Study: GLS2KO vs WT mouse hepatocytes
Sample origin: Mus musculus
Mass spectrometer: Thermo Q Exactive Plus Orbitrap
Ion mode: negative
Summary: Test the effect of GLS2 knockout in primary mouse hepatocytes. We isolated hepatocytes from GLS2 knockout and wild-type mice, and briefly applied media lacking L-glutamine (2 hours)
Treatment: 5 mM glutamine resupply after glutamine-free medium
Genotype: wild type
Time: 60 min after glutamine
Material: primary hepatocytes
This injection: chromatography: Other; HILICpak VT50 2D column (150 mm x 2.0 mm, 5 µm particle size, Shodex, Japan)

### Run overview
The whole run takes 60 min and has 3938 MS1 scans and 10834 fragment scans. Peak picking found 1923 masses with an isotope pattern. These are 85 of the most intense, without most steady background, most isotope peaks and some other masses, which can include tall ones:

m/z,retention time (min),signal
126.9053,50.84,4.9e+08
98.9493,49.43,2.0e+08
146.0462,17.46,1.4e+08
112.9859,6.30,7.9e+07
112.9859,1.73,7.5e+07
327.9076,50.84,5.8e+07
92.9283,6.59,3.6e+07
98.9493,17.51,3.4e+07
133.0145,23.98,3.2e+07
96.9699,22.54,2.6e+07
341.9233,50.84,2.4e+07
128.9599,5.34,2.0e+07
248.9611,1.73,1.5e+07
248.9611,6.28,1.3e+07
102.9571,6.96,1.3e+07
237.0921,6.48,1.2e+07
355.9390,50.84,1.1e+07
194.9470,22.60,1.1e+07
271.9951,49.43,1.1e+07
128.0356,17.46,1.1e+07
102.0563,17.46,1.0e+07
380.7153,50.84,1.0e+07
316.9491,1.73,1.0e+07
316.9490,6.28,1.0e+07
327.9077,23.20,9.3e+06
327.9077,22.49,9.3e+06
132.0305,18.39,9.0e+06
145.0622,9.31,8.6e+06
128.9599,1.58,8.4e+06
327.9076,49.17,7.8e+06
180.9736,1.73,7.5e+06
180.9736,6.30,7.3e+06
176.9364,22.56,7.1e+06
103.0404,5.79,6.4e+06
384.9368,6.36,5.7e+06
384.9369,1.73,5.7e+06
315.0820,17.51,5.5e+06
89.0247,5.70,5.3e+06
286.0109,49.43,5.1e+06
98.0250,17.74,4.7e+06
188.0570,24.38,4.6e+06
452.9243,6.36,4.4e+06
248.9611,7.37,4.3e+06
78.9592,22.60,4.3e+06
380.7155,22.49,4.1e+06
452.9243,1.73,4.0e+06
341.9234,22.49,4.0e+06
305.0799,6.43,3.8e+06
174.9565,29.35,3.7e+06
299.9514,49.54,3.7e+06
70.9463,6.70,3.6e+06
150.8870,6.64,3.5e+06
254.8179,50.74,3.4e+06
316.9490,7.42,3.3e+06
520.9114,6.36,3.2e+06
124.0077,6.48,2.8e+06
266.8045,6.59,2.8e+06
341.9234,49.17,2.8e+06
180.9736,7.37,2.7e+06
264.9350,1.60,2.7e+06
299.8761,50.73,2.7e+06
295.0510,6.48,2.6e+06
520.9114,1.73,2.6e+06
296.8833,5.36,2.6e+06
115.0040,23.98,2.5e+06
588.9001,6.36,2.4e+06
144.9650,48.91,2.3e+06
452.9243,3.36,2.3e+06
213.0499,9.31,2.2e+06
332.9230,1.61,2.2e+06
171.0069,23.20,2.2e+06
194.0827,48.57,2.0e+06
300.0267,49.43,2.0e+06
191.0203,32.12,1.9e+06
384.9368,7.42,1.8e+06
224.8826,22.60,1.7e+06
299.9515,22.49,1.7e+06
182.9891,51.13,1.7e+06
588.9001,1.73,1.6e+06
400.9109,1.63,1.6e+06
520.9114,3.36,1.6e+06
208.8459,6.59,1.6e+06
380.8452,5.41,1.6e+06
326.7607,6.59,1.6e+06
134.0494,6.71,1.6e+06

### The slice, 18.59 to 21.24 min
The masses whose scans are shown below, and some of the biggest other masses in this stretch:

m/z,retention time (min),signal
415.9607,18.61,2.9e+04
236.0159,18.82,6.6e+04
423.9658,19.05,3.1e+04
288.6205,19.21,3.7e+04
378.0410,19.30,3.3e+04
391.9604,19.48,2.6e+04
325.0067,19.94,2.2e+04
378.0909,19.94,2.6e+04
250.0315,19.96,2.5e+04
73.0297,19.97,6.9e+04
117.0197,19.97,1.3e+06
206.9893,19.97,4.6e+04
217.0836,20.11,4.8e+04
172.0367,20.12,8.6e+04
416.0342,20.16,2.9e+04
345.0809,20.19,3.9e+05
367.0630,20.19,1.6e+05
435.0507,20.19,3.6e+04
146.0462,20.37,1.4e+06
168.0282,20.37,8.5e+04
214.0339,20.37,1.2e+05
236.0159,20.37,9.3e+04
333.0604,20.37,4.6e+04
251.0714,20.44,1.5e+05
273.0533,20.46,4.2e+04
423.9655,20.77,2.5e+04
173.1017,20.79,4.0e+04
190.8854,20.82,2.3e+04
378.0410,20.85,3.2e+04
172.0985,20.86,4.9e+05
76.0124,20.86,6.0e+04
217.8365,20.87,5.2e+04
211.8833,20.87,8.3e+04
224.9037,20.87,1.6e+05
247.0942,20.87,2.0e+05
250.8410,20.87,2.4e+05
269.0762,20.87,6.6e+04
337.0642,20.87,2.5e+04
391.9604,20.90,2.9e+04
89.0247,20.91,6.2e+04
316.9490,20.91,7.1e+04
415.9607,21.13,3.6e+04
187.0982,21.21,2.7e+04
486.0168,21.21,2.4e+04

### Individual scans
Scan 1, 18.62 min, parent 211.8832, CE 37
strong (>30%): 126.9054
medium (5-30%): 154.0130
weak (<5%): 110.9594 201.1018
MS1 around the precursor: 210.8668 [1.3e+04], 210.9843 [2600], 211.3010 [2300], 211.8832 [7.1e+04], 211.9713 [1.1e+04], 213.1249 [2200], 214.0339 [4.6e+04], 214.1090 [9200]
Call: Reads as inorganic or metal-containing ion. (p = 0.65)

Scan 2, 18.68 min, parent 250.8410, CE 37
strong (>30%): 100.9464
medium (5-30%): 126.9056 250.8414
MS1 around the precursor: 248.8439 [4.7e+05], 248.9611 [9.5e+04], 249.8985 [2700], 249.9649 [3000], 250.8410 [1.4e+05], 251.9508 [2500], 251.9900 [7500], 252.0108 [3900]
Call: Reads as inorganic or metal-containing ion. (p = 0.65)

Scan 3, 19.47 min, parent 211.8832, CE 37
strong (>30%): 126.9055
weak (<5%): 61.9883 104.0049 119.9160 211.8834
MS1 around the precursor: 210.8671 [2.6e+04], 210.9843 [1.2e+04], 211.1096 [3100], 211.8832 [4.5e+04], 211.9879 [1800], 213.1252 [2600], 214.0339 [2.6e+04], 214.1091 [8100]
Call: Reads as inorganic or metal-containing ion. (p = 0.65)

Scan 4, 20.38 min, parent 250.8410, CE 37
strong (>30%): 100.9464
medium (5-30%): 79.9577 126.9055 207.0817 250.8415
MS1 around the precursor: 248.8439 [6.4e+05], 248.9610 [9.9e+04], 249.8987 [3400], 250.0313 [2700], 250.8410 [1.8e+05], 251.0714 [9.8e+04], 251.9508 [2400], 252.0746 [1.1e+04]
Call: Reads as inorganic or metal-containing ion. (p = 0.80)

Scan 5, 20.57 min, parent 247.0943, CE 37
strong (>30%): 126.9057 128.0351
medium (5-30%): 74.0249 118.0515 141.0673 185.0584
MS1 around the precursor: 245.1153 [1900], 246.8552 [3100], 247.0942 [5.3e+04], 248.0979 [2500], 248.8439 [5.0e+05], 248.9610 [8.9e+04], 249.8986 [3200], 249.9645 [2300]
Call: The ion is C9H15N2O6-. (p = 1.00).
Peak formulas, by exact mass:
- 74.0249: C2H4NO2-
- 118.0515: C4H8NO3-
- 128.0351: C5H6NO3-
- 141.0673: C6H9N2O2-

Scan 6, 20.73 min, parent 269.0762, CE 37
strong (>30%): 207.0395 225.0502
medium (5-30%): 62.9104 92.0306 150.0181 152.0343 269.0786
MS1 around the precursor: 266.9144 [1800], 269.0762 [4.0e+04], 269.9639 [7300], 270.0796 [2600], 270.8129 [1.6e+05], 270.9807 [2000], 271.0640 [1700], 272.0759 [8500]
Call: Ion C9H14N2NaO6-, likely [M+Na-2H]- of C9H16N2O6; structure open. Another ion of the same compound would help confirm this. (p = 0.93).
Peak formulas, by exact mass:
- 150.0181: C5H5NNaO3-
- 152.0343: C5H7NNaO3-
- 207.0395: C7H8N2NaO4- loss of C2H6O2
- 225.0502: C7H10N2NaO5- loss of C2H4O
- 269.0786: C9H14N2NaO6- precursor

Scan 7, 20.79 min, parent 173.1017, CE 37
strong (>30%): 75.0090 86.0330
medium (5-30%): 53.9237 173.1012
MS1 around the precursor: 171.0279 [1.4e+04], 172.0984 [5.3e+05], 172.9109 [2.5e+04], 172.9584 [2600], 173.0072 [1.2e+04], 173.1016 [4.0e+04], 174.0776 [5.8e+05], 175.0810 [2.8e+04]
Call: Ion C8H14NO3-, likely [M-H]- of C8H15NO3; structure open. What was isolated is the M+1 isotope of that ion. (p = 0.91)

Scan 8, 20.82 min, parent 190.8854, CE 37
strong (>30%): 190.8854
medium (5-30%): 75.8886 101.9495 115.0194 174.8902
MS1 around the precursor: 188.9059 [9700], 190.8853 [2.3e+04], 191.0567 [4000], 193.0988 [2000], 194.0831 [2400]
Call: Reads as inorganic or metal-containing ion. (p = 0.65)

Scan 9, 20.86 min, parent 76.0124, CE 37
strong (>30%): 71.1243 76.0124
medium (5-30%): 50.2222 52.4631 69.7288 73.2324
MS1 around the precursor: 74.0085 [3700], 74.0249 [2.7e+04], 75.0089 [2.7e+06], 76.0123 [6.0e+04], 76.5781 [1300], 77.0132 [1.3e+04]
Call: The ion is C2H3O3-. What was isolated is the M+1 isotope of that ion.

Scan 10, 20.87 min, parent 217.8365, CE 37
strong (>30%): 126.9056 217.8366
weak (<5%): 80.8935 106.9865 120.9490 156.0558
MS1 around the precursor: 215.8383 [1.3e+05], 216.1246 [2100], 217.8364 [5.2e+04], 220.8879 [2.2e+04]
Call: Reads as inorganic or metal-containing ion. (p = 0.65)

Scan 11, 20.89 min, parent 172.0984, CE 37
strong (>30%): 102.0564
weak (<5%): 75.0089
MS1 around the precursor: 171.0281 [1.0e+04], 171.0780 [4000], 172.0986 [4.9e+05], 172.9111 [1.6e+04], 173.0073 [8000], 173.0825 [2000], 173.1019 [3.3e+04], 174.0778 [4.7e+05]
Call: Ion C8H14NO3-, likely [M-H]- of C8H15NO3; structure open. (p = 0.98).
Peak formulas, by exact mass:
- 102.0564: C4H8NO2- loss of C4H6O

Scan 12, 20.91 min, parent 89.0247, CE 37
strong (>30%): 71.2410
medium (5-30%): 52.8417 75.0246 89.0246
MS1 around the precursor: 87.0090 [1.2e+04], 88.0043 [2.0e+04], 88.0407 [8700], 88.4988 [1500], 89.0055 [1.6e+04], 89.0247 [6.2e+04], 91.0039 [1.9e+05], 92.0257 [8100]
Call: Tentative composition C3H5O3-. A better scan would help confirm this. Some main peaks are unassigned, so the spectrum may be mixed.

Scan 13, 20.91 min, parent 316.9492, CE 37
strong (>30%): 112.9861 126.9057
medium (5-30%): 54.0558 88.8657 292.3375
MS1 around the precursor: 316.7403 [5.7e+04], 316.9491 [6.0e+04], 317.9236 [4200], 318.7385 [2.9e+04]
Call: Reads as inorganic or metal-containing ion. (p = 0.65)

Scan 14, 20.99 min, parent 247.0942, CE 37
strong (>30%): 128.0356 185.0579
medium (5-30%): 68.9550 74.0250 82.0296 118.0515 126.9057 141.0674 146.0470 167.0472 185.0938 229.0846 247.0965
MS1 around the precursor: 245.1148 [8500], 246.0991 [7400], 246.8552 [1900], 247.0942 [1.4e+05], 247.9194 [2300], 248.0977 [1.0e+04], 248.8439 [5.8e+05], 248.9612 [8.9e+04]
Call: This mass peaks at the same time as that of scan 6, and together they fit one molecule, C9H16N2O6, as [M+Na-2H]- there and [M-H]- here. Tentatively gamma-glutamylthreonine, CC(O)C(NC(=O)CCC(N)C(=O)O)C(=O)O or a related isomer (C9H16N2O6, [M-H]-). (p = 0.51).
Ranked candidates for C9H16N2O6 [M-H]-:
- 0.42 gamma-glutamylthreonine, CC(O)C(NC(=O)CCC(N)C(=O)O)C(=O)O
- 0.05 Glu-Thr, CC(O)C(NC(=O)C(N)CCC(=O)O)C(=O)O
- 0.53 none of these
Peak formulas, by exact mass:
- 74.0250: C2H4NO2-
- 82.0296: C4H4NO-
- 118.0515: C4H8NO3-
- 128.0356: C5H6NO3-
- 141.0674: C6H9N2O2-
- 146.0470: C5H8NO4-
- 167.0472: C7H7N2O3-
- 185.0579: C7H9N2O4- loss of C2H6O2
- 185.0938: C8H13N2O3- loss of CH2O3
- 229.0846: C9H13N2O5- loss of H2O
- 247.0965: C9H15N2O6- precursor

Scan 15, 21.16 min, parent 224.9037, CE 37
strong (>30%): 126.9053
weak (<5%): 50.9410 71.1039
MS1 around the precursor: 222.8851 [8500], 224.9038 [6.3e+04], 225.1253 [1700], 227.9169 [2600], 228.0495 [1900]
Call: Reads as inorganic or metal-containing ion. (p = 0.65)

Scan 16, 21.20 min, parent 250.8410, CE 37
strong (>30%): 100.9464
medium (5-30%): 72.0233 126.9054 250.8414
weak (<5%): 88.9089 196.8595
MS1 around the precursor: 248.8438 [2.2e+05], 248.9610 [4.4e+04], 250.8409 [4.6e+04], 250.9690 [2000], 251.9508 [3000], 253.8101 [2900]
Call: Reads as inorganic or metal-containing ion. (p = 0.65)

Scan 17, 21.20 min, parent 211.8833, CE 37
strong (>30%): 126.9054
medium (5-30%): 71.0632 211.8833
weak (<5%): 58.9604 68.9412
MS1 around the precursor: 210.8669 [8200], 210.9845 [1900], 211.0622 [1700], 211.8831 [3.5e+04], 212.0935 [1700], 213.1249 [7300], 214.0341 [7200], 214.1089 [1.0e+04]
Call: Reads as inorganic or metal-containing ion. (p = 0.65)

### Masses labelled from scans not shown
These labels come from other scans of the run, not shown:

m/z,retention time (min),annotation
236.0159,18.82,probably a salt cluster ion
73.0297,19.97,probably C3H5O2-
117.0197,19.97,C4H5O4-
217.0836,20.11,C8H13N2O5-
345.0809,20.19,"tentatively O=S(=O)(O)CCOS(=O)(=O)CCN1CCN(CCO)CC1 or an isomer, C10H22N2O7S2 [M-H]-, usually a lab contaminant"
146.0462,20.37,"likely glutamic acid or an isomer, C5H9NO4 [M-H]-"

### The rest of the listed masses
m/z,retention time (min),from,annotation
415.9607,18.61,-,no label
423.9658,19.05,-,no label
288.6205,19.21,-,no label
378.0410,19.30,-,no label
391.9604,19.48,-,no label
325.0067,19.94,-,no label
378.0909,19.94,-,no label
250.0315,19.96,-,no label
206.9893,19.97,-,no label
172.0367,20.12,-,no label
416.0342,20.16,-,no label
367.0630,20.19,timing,"probably [M+Na-2H]- of the molecule that gives 345.0809 (tentatively O=S(=O)(O)CCOS(=O)(=O)CCN1CCN(CCO)CC1 or an isomer), usually a lab contaminant"
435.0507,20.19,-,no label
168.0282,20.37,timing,probably [M+Na-2H]- of the molecule that gives 146.0462 (likely glutamic acid or an isomer)
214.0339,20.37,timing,probably [M-H+HCOONa]- of the molecule that gives 146.0462 (likely glutamic acid or an isomer)
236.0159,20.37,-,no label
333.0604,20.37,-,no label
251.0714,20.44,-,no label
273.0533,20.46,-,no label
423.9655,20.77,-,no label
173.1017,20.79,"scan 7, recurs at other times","perhaps an isotope peak of C8H14NO3- (perhaps background, or a peak's tail)"
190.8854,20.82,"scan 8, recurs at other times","probably an inorganic or metal-containing ion (perhaps background, or a peak's tail)"
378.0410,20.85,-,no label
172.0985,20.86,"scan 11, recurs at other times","probably C8H15NO3 [M-H]- (perhaps background, or a peak's tail)"
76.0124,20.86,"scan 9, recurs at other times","perhaps an isotope peak of C2H3O3- (perhaps background, or a peak's tail)"
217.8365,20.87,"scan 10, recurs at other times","probably an inorganic or metal-containing ion (perhaps background, or a peak's tail)"
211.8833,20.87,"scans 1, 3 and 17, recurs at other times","probably an inorganic or metal-containing ion (perhaps background, or a peak's tail)"
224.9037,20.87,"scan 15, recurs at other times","probably an inorganic or metal-containing ion (perhaps background, or a peak's tail)"
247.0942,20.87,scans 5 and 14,"tentatively gamma-glutamylthreonine or an isomer, C9H16N2O6 [M-H]-"
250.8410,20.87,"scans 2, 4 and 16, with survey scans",probably an isotope peak of 248.8439
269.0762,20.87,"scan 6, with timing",probably [M+Na-2H]- of the molecule that gives 247.0942 (tentatively gamma-glutamylthreonine or an isomer)
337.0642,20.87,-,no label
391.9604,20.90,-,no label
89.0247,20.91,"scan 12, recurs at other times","tentatively C3H5O3- (the spectrum may be mixed) (perhaps background, or a peak's tail)"
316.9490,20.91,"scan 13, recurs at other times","probably an inorganic or metal-containing ion (perhaps background, or a peak's tail)"
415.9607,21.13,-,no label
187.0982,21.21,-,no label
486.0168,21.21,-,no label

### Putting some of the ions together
- At 20.19 min, 2 masses probably come from one molecule, tentatively O=S(=O)(O)CCOS(=O)(=O)CCN1CCN(CCO)CC1 or an isomer (C10H22N2O7S2), usually a lab contaminant: 345.0809 [M-H]- and 367.0630 [M+Na-2H]-.
- At 20.37 min, 3 masses probably come from one molecule, likely glutamic acid or an isomer (C5H9NO4): 146.0462 [M-H]-, 168.0282 [M+Na-2H]- and 214.0339 [M-H+HCOONa]-.
- At 20.87 min, 2 masses probably come from one molecule, tentatively gamma-glutamylthreonine or an isomer (C9H16N2O6): 247.0942 [M-H]- and 269.0762 [M+Na-2H]-.